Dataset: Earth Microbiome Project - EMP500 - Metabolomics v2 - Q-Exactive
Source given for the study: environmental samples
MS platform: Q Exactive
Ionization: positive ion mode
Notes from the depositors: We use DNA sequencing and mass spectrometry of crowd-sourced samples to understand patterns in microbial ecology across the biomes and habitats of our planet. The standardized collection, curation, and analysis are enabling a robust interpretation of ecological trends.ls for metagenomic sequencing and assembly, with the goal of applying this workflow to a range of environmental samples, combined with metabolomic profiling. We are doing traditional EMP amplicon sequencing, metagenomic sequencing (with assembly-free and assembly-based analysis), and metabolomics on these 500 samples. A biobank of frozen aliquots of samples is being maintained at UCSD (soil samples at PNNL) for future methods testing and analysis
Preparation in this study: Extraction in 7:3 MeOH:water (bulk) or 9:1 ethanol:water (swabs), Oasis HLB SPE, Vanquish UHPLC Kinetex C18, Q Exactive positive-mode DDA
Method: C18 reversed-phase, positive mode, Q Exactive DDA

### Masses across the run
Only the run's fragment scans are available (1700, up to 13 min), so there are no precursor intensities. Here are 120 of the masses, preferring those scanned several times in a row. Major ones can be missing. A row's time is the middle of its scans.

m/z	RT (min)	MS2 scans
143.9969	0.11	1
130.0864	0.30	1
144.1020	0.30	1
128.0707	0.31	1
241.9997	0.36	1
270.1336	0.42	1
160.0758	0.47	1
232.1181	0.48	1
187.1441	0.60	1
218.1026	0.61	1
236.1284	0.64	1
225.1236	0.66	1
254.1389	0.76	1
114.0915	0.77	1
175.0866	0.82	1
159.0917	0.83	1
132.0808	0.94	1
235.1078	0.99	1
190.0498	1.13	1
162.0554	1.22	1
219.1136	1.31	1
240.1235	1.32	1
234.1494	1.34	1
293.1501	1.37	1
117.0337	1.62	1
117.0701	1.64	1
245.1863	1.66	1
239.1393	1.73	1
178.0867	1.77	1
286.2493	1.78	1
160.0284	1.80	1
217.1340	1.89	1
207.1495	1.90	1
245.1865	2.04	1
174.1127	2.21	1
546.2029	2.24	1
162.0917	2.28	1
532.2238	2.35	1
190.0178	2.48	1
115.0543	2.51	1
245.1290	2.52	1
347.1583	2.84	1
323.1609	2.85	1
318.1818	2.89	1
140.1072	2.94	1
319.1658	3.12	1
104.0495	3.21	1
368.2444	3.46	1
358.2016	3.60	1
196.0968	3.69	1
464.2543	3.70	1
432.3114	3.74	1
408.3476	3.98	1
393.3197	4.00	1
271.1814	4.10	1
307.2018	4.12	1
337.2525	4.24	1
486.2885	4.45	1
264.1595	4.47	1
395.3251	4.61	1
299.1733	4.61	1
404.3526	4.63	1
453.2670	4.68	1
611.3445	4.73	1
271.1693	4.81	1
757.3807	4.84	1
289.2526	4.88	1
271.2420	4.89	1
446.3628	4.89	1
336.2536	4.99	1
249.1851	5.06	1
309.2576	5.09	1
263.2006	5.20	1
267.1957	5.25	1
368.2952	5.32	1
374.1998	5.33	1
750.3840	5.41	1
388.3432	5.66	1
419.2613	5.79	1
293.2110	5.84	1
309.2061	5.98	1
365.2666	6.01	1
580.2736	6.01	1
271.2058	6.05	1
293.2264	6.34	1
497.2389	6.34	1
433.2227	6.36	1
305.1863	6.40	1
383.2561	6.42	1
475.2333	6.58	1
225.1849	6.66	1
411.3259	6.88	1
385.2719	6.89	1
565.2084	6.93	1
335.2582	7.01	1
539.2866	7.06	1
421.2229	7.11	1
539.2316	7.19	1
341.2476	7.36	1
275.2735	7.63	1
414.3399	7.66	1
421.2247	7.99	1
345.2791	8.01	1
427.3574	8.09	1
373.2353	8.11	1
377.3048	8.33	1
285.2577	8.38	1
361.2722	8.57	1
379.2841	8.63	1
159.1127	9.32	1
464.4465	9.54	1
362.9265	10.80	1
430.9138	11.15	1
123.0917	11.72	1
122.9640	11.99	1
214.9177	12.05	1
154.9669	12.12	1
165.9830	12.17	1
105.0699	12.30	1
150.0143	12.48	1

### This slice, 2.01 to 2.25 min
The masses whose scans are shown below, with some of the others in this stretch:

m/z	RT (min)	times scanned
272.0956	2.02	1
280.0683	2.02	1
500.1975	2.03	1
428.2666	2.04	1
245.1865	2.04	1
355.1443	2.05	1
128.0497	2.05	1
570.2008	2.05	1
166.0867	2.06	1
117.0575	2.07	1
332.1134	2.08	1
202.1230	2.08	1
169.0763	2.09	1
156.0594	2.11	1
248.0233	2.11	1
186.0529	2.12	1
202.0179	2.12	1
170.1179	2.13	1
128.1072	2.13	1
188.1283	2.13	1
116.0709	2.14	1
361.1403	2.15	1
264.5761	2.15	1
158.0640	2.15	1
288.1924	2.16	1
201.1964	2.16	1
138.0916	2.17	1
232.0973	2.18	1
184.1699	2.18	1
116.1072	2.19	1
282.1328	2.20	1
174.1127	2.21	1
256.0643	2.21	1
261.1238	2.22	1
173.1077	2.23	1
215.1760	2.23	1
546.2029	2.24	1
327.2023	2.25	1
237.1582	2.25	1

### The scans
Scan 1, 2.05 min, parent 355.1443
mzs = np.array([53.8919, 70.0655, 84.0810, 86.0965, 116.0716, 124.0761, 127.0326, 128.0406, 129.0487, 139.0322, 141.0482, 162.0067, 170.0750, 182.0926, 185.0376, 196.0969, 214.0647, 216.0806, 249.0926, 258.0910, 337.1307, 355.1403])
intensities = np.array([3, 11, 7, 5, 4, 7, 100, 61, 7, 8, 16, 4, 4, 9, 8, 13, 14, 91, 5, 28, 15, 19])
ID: Fragments with one fitting formula: 124.0761 C7H10NO+, 86.0965 C5H12N+, 84.0810 C5H10N+, 70.0655 C4H8N+. Formula candidates: C15H23N4O4S+ 0.10. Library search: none.

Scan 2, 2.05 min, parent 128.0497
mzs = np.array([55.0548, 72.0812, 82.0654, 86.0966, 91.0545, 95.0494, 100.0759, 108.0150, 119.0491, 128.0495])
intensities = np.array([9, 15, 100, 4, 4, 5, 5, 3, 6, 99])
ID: Best ion formula, uncertain: C9H6N+. Another ion of the same compound would help confirm this.

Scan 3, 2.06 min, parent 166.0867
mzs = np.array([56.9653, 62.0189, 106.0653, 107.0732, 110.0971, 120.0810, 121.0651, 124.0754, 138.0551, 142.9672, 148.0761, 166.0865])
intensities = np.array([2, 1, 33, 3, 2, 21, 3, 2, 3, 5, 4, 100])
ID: Likely formula C9H11NO2 ([M+H]+, ion C9H12NO2+). Confidence 0.88.
Chance of each structure for C9H11NO2 [M+H]+:
  3-(4-Aminophenyl)propionic acid, Nc1ccc(CCC(=O)O)cc1 (0.42)
  3-(3-aminophenyl)propanoic acid, Nc1cccc(CCC(=O)O)c1 (0.03)
  none of these (0.55)
Peaks:
  106.0653 C7H8N+ loss of C2H4O2
  110.0971 C7H12N+ loss of C2O2
  120.0810 C8H10N+ loss of CH2O2
  121.0651 C8H9O+ loss of CH3NO
  124.0754 C7H10NO+ loss of C2H2O
  138.0551 C7H8NO2+ loss of C2H4
  148.0761 C9H10NO+ loss of H2O
  166.0865 precursor

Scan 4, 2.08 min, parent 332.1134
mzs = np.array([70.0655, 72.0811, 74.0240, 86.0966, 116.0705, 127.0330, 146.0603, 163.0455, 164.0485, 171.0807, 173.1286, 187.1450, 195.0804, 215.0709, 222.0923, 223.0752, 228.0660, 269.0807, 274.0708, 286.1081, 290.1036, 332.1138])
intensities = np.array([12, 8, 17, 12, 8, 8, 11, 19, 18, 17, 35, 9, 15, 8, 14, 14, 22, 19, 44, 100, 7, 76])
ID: Likely formula C17H17NO6 ([M+H]+, ion C17H18NO6+). Confidence 0.71.
Peaks:
  70.0655 C4H8N+
  72.0811 C4H10N+
  74.0240 C2H4NO2+
  86.0966 C5H12N+
  116.0705 C5H10NO2+
  146.0603 C9H8NO+ loss of C8H10O5
  171.0807 C12H11O+ loss of C5H7NO5
  195.0804 C14H11O+ loss of C3H7NO5
  215.0709 C13H11O3+ loss of C4H7NO3
  222.0923 C15H12NO+ loss of C2H6O5
  223.0752 C15H11O2+ loss of C2H7NO4
  228.0660 C13H10NO3+ loss of C4H8O3
  269.0807 C16H13O4+ loss of CH5NO2
  274.0708 C14H12NO5+ loss of C3H6O
  286.1081 C16H16NO4+ loss of CH2O2
  332.1138 precursor

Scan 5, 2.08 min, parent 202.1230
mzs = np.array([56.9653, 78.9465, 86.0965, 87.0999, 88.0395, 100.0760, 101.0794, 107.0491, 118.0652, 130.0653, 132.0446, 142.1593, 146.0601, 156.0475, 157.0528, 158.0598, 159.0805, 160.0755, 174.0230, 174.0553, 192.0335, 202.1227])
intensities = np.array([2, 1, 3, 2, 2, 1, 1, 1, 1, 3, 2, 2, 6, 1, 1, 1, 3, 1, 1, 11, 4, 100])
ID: Best ion formula, uncertain: C13H16NO+. A better scan would help confirm this.

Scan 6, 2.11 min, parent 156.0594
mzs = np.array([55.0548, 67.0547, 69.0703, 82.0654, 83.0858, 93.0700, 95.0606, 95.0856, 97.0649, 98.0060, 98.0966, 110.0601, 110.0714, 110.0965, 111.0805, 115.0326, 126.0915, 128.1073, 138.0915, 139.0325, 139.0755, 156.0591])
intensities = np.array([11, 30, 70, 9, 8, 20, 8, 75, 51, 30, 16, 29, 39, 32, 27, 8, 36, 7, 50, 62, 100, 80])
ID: Precursor loses NH3 to 139.0325. Fragments with one fitting formula: 111.0805 C7H11O+, 110.0714 C5H8N3+, 97.0649 C6H9O+, 95.0856 C7H11+, 95.0606 C5H7N2+, 93.0700 C7H9+, 83.0858 C6H11+, 82.0654 C5H8N+, 69.0703 C5H9+, 67.0547 C5H7+, 55.0548 C4H7+. Often a marker: 110.0714 (histidine immonium); isomers are possible. Formula: undetermined. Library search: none.

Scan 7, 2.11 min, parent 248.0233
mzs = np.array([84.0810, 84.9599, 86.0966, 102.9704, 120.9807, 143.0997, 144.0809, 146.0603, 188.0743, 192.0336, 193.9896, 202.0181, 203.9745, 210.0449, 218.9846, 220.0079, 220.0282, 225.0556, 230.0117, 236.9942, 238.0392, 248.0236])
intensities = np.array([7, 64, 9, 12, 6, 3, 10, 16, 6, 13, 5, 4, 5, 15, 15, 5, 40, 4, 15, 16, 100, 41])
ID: Likely calcium adduct ion: CaC10H10NO4+. Confidence 0.92.

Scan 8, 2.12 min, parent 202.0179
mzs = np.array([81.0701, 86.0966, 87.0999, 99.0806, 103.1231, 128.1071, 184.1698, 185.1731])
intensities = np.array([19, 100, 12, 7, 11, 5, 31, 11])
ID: Formula: undetermined. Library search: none.

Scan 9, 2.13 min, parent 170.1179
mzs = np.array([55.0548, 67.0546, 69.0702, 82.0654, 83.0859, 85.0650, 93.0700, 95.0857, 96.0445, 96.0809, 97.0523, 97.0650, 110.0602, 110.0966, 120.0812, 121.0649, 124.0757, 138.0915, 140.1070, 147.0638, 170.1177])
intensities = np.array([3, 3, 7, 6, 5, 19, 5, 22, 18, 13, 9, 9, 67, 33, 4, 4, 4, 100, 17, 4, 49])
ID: Composition C9H16NO2+; not identified further. Confidence 1.00.
Peaks:
  69.0702 C5H9+ loss of C4H7NO2
  82.0654 C5H8N+ loss of C4H8O2
  83.0859 C6H11+ loss of C3H5NO2
  85.0650 C5H9O+ loss of C4H7NO
  93.0700 C7H9+ loss of C2H7NO2
  95.0857 C7H11+ loss of C2H5NO2
  96.0445 C5H6NO+ loss of C4H10O
  96.0809 C6H10N+ loss of C3H6O2
  97.0650 C6H9O+ loss of C3H7NO
  110.0602 C6H8NO+ loss of C3H8O
  110.0966 C7H12N+ loss of C2H4O2
  120.0812 C8H10N+
  138.0915 C8H12NO+ loss of CH4O
  140.1070 C8H14NO+ loss of CH2O
  170.1177 precursor

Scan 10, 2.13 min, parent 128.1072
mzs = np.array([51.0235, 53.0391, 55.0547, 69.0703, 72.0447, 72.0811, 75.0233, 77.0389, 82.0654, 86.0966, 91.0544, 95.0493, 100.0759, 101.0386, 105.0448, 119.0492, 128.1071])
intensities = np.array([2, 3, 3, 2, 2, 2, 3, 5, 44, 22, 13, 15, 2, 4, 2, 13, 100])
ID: Best ion formula, uncertain: C7H14NO+. Confidence 0.90.
Peaks:
  51.0235 C4H3+
  53.0391 C4H5+ loss of C3H9NO
  55.0547 C4H7+ loss of C3H7NO
  72.0447 C3H6NO+ loss of C4H8
  72.0811 C4H10N+ loss of C3H4O
  82.0654 C5H8N+ loss of C2H6O
  86.0966 C5H12N+ loss of C2H2O
  100.0759 C5H10NO+ loss of C2H4
  128.1071 precursor

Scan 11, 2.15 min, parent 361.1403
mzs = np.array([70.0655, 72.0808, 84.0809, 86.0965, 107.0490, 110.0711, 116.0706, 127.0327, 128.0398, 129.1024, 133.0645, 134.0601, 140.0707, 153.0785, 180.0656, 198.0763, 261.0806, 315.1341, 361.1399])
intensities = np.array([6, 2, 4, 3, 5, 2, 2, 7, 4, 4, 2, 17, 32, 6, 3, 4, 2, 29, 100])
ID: Precursor loses CH2O2 to 315.1341. Formula candidates: C18H21N2O6+ 0.70. If right, neutral C18H20N2O6, [M+H]+. Assuming C18H21N2O6+: fragment formulas: 315.1341 C17H19N2O4+, 198.0763 C9H12NO4+, 180.0656 C9H10NO3+, 140.0707 C7H10NO2+, 134.0601 C8H8NO+, 133.0645 C9H9O+, 129.1024 C6H13N2O+, 116.0706 C5H10NO2+, 107.0490 C7H7O+, 86.0965 C5H12N+, 84.0809 C5H10N+, 72.0808 C4H10N+, 70.0655 C4H8N+. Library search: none.

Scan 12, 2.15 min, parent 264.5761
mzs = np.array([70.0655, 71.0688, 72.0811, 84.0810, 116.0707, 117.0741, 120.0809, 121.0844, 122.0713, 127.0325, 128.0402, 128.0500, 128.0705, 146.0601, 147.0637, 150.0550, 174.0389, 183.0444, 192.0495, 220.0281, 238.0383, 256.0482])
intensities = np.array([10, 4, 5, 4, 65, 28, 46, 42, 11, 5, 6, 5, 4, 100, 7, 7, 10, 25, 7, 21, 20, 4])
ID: Formula: undetermined. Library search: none.

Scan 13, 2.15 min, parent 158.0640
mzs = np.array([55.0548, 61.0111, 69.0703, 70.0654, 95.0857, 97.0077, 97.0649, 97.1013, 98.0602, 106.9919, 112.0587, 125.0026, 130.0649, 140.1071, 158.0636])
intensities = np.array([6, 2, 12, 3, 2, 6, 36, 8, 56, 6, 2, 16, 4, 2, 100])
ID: Fragments with one fitting formula: 98.0602 C5H8NO+, 97.0649 C6H9O+, 70.0654 C4H8N+, 69.0703 C5H9+. Formula candidates: C7H12NOS+ 0.45. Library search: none.

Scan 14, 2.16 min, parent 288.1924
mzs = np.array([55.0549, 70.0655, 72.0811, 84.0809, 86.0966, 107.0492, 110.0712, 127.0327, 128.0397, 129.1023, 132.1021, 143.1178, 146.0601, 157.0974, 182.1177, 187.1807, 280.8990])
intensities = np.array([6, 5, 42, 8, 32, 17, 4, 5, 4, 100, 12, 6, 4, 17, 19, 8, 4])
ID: Likely formula C13H25N3O4 ([M+H]+, ion C13H26N3O4+). Confidence 0.96.
Chance of each structure for C13H25N3O4 [M+H]+:
  Gly-Val-Leu, CC(C)CC(NC(=O)C(NC(=O)CN)C(C)C)C(=O)O (0.32)
  Gly-Val-Ile, CCC(C)C(NC(=O)C(NC(=O)CN)C(C)C)C(=O)O (0.07)
  none of these (0.61)
Peaks:
  55.0549 C4H7+
  70.0655 C4H8N+
  72.0811 C4H10N+
  84.0809 C5H10N+
  86.0966 C5H12N+
  107.0492 C7H7O+
  129.1023 C6H13N2O+ loss of C7H13NO3
  132.1021 C6H14NO2+ loss of C7H12N2O2
  143.1178 C7H15N2O+ loss of C6H11NO3
  146.0601 C9H8NO+
  157.0974 C7H13N2O2+ loss of C6H13NO2
  182.1177 C10H16NO2+ loss of C3H10N2O2
  187.1807 C10H23N2O+ loss of C3H3NO3

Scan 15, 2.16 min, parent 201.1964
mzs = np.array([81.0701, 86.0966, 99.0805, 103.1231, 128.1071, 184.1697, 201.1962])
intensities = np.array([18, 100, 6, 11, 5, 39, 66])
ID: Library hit: CCCCCC(=O)NCCCCCN; C11H24N2O; [M+H]+.
Peaks:
  81.0701 C6H9+
  86.0966 C5H12N+ loss of C6H13NO
  99.0805 C6H11O+ loss of C5H14N2
  103.1231 C5H15N2+ loss of C6H10O
  128.1071 C7H14NO+ loss of C4H11N
  184.1697 C11H22NO+ loss of NH3
  201.1962 precursor

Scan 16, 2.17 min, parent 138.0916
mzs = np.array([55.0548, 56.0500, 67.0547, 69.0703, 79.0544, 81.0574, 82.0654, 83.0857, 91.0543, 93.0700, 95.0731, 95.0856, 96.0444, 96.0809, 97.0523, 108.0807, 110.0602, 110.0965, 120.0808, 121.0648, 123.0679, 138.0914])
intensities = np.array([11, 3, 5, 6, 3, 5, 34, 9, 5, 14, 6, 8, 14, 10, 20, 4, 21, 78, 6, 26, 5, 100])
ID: Best ion formula, uncertain: C8H12NO+. Confidence 0.85.
Peaks:
  55.0548 C4H7+ loss of C4H5NO
  56.0500 C3H6N+ loss of C5H6O
  67.0547 C5H7+ loss of C3H5NO
  69.0703 C5H9+ loss of C3H3NO
  79.0544 C6H7+ loss of C2H5NO
  82.0654 C5H8N+ loss of C3H4O
  83.0857 C6H11+ loss of C2HNO
  91.0543 C7H7+ loss of CH5NO
  93.0700 C7H9+ loss of CH3NO
  95.0856 C7H11+ loss of HNCO
  96.0444 C5H6NO+ loss of C3H6
  96.0809 C6H10N+ loss of C2H2O
  108.0807 C7H10N+ loss of CH2O
  110.0602 C6H8NO+ loss of C2H4
  110.0965 C7H12N+ loss of CO
  120.0808 C8H10N+ loss of H2O
  121.0648 C8H9O+ loss of NH3
  138.0914 precursor

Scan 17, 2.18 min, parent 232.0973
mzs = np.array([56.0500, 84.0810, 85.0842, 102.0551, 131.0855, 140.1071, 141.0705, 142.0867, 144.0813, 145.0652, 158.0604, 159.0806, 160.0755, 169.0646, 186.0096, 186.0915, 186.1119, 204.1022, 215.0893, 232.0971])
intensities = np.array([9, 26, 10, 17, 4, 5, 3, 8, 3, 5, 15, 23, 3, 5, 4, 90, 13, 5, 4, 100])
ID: Composition C13H14NO3+; not identified further. Confidence 0.99.
Peaks:
  56.0500 C3H6N+ loss of C10H8O3
  84.0810 C5H10N+ loss of C8H4O3
  102.0551 C4H8NO2+ loss of C9H6O
  145.0652 C10H9O+ loss of C3H5NO2
  158.0604 C10H8NO+ loss of C3H6O2
  159.0806 C11H11O+ loss of C2H3NO2
  169.0646 C12H9O+ loss of CH5NO2
  186.0915 C12H12NO+ loss of CH2O2
  204.1022 C12H14NO2+ loss of CO
  232.0971 precursor

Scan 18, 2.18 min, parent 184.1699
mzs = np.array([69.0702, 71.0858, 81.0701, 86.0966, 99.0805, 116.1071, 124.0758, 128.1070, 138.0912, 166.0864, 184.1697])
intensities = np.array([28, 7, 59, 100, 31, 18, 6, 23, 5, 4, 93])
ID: Comes out with scan 15, and together they fit one molecule, C11H24N2O, as [M+H]+ there and [M+H-NH3]+ here. The ion is then C11H22NO+.
Peaks:
  69.0702 C5H9+ loss of C6H13NO
  71.0858 C5H11+ loss of C6H11NO
  81.0701 C6H9+ loss of C5H13NO
  86.0966 C5H12N+ loss of C6H10O
  99.0805 C6H11O+ loss of C5H11N
  116.1071 C6H14NO+ loss of C5H8
  128.1070 C7H14NO+ loss of C4H8
  184.1697 precursor

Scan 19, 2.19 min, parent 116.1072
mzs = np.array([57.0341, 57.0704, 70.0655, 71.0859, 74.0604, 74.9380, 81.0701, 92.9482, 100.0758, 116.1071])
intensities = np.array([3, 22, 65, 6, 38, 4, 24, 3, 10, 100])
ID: Composition C6H14NO+; not identified further. Confidence 1.00.
Peaks:
  57.0341 C3H5O+ loss of C3H9N
  57.0704 C4H9+ loss of C2H5NO
  70.0655 C4H8N+ loss of C2H6O
  71.0859 C5H11+ loss of CH3NO
  74.0604 C3H8NO+ loss of C3H6
  81.0701 C6H9+ loss of H2O + NH3
  100.0758 C5H10NO+ loss of CH4
  116.1071 precursor

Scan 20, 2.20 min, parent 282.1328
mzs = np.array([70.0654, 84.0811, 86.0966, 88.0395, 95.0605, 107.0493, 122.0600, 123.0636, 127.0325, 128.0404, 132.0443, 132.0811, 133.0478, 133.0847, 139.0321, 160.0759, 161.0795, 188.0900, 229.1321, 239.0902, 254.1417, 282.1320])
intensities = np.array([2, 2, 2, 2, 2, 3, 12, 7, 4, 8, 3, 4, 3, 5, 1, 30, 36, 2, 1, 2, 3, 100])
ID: Fragments with one fitting formula: 132.0811 C9H10N+, 122.0600 C7H8NO+, 107.0493 C7H7O+, 95.0605 C5H7N2+, 88.0395 C3H6NO2+, 86.0966 C5H12N+, 84.0811 C5H10N+. Formula: undetermined. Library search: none.

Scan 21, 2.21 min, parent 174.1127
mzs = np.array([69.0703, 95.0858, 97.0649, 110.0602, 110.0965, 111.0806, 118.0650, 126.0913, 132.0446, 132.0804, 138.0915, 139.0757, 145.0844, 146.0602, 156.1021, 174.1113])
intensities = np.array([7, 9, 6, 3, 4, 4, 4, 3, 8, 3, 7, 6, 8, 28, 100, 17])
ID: Likely formula C8H15NO3 ([M+H]+, ion C8H16NO3+). Confidence 0.94.
Peaks:
  69.0703 C5H9+ loss of C3H7NO3
  95.0858 C7H11+ loss of CH5NO3
  97.0649 C6H9O+ loss of C2H7NO2
  138.0915 C8H12NO+ loss of 2 H2O
  139.0757 C8H11O2+ loss of H2O + NH3
  156.1021 C8H14NO2+ loss of H2O
  174.1113 precursor

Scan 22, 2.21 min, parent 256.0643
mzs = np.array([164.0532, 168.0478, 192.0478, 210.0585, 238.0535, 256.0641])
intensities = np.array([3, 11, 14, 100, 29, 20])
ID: Likely formula C11H13NO4S ([M+H]+, ion C11H14NO4S+). Confidence 0.85.
Peaks:
  168.0478 C8H10NOS+ loss of C3H4O3
  192.0478 C10H10NOS+ loss of CH2O2 + H2O
  210.0585 C10H12NO2S+ loss of CH2O2
  238.0535 C11H12NO3S+ loss of H2O
  256.0641 precursor

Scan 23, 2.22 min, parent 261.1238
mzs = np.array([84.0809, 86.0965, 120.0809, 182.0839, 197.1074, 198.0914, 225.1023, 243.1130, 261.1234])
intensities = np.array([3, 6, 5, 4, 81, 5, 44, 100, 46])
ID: Composition C14H17N2O3+; not identified further. Confidence 0.99.
Peaks:
  86.0965 C5H12N+ loss of C9H5NO3
  120.0809 C8H10N+ loss of C6H7NO3
  197.1074 C13H13N2+ loss of CH2O2 + H2O
  198.0914 C13H12NO+ loss of CH5NO2
  225.1023 C14H13N2O+ loss of 2 H2O
  243.1130 C14H15N2O2+ loss of H2O
  261.1234 precursor

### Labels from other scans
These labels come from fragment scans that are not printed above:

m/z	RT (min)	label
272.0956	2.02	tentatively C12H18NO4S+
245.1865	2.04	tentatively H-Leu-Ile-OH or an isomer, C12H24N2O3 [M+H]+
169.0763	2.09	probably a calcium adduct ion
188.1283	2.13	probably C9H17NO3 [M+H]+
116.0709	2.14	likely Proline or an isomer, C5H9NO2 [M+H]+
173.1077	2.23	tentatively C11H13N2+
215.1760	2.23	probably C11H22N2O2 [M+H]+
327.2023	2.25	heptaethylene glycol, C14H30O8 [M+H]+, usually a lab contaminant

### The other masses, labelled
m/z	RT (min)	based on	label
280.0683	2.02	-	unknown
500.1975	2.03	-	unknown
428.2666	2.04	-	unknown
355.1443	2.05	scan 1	unknown
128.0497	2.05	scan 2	tentatively C9H6N+
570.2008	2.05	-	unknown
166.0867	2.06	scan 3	probably C9H11NO2 [M+H]+
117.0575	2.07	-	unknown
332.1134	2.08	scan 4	probably C17H17NO6 [M+H]+
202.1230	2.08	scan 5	tentatively C13H16NO+
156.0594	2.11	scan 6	unknown
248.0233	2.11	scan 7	probably a calcium adduct ion
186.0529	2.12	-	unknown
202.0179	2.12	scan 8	unknown
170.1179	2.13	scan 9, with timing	probably [M+H-H2O]+ of the molecule that gives 188.1283 (C9H17NO3)
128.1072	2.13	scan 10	tentatively C7H14NO+
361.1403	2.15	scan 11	unknown
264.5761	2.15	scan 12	unknown
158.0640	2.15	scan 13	unknown
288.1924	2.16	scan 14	probably C13H25N3O4 [M+H]+
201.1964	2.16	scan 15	putatively CCCCCC(=O)NCCCCCN, C11H24N2O [M+H]+
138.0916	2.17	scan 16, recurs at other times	tentatively C8H12NO+ (perhaps background, or a peak's tail)
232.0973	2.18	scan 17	C13H14NO3+
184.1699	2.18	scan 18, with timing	probably [M+H-NH3]+ of the molecule that gives 201.1964 (putatively CCCCCC(=O)NCCCCCN)
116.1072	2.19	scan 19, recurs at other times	C6H14NO+ (perhaps background, or a peak's tail)
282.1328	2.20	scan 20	unknown
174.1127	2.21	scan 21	probably C8H15NO3 [M+H]+
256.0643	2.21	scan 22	probably C11H13NO4S [M+H]+
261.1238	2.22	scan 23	C14H17N2O3+
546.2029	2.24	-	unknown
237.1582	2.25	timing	probably [M+Na]+ of the molecule that gives 215.1760 (C11H22N2O2)

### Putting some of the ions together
- At 2.13 min, 2 masses probably come from one molecule, C9H17NO3: 188.1283 [M+H]+ and 170.1179 [M+H-H2O]+.
- At 2.16 min, 2 masses probably come from one molecule, putatively CCCCCC(=O)NCCCCCN (C11H24N2O): 201.1964 [M+H]+ and 184.1699 [M+H-NH3]+.
- At 2.23 min, 2 masses probably come from one molecule, C11H22N2O2: 215.1760 [M+H]+ and 237.1582 [M+Na]+.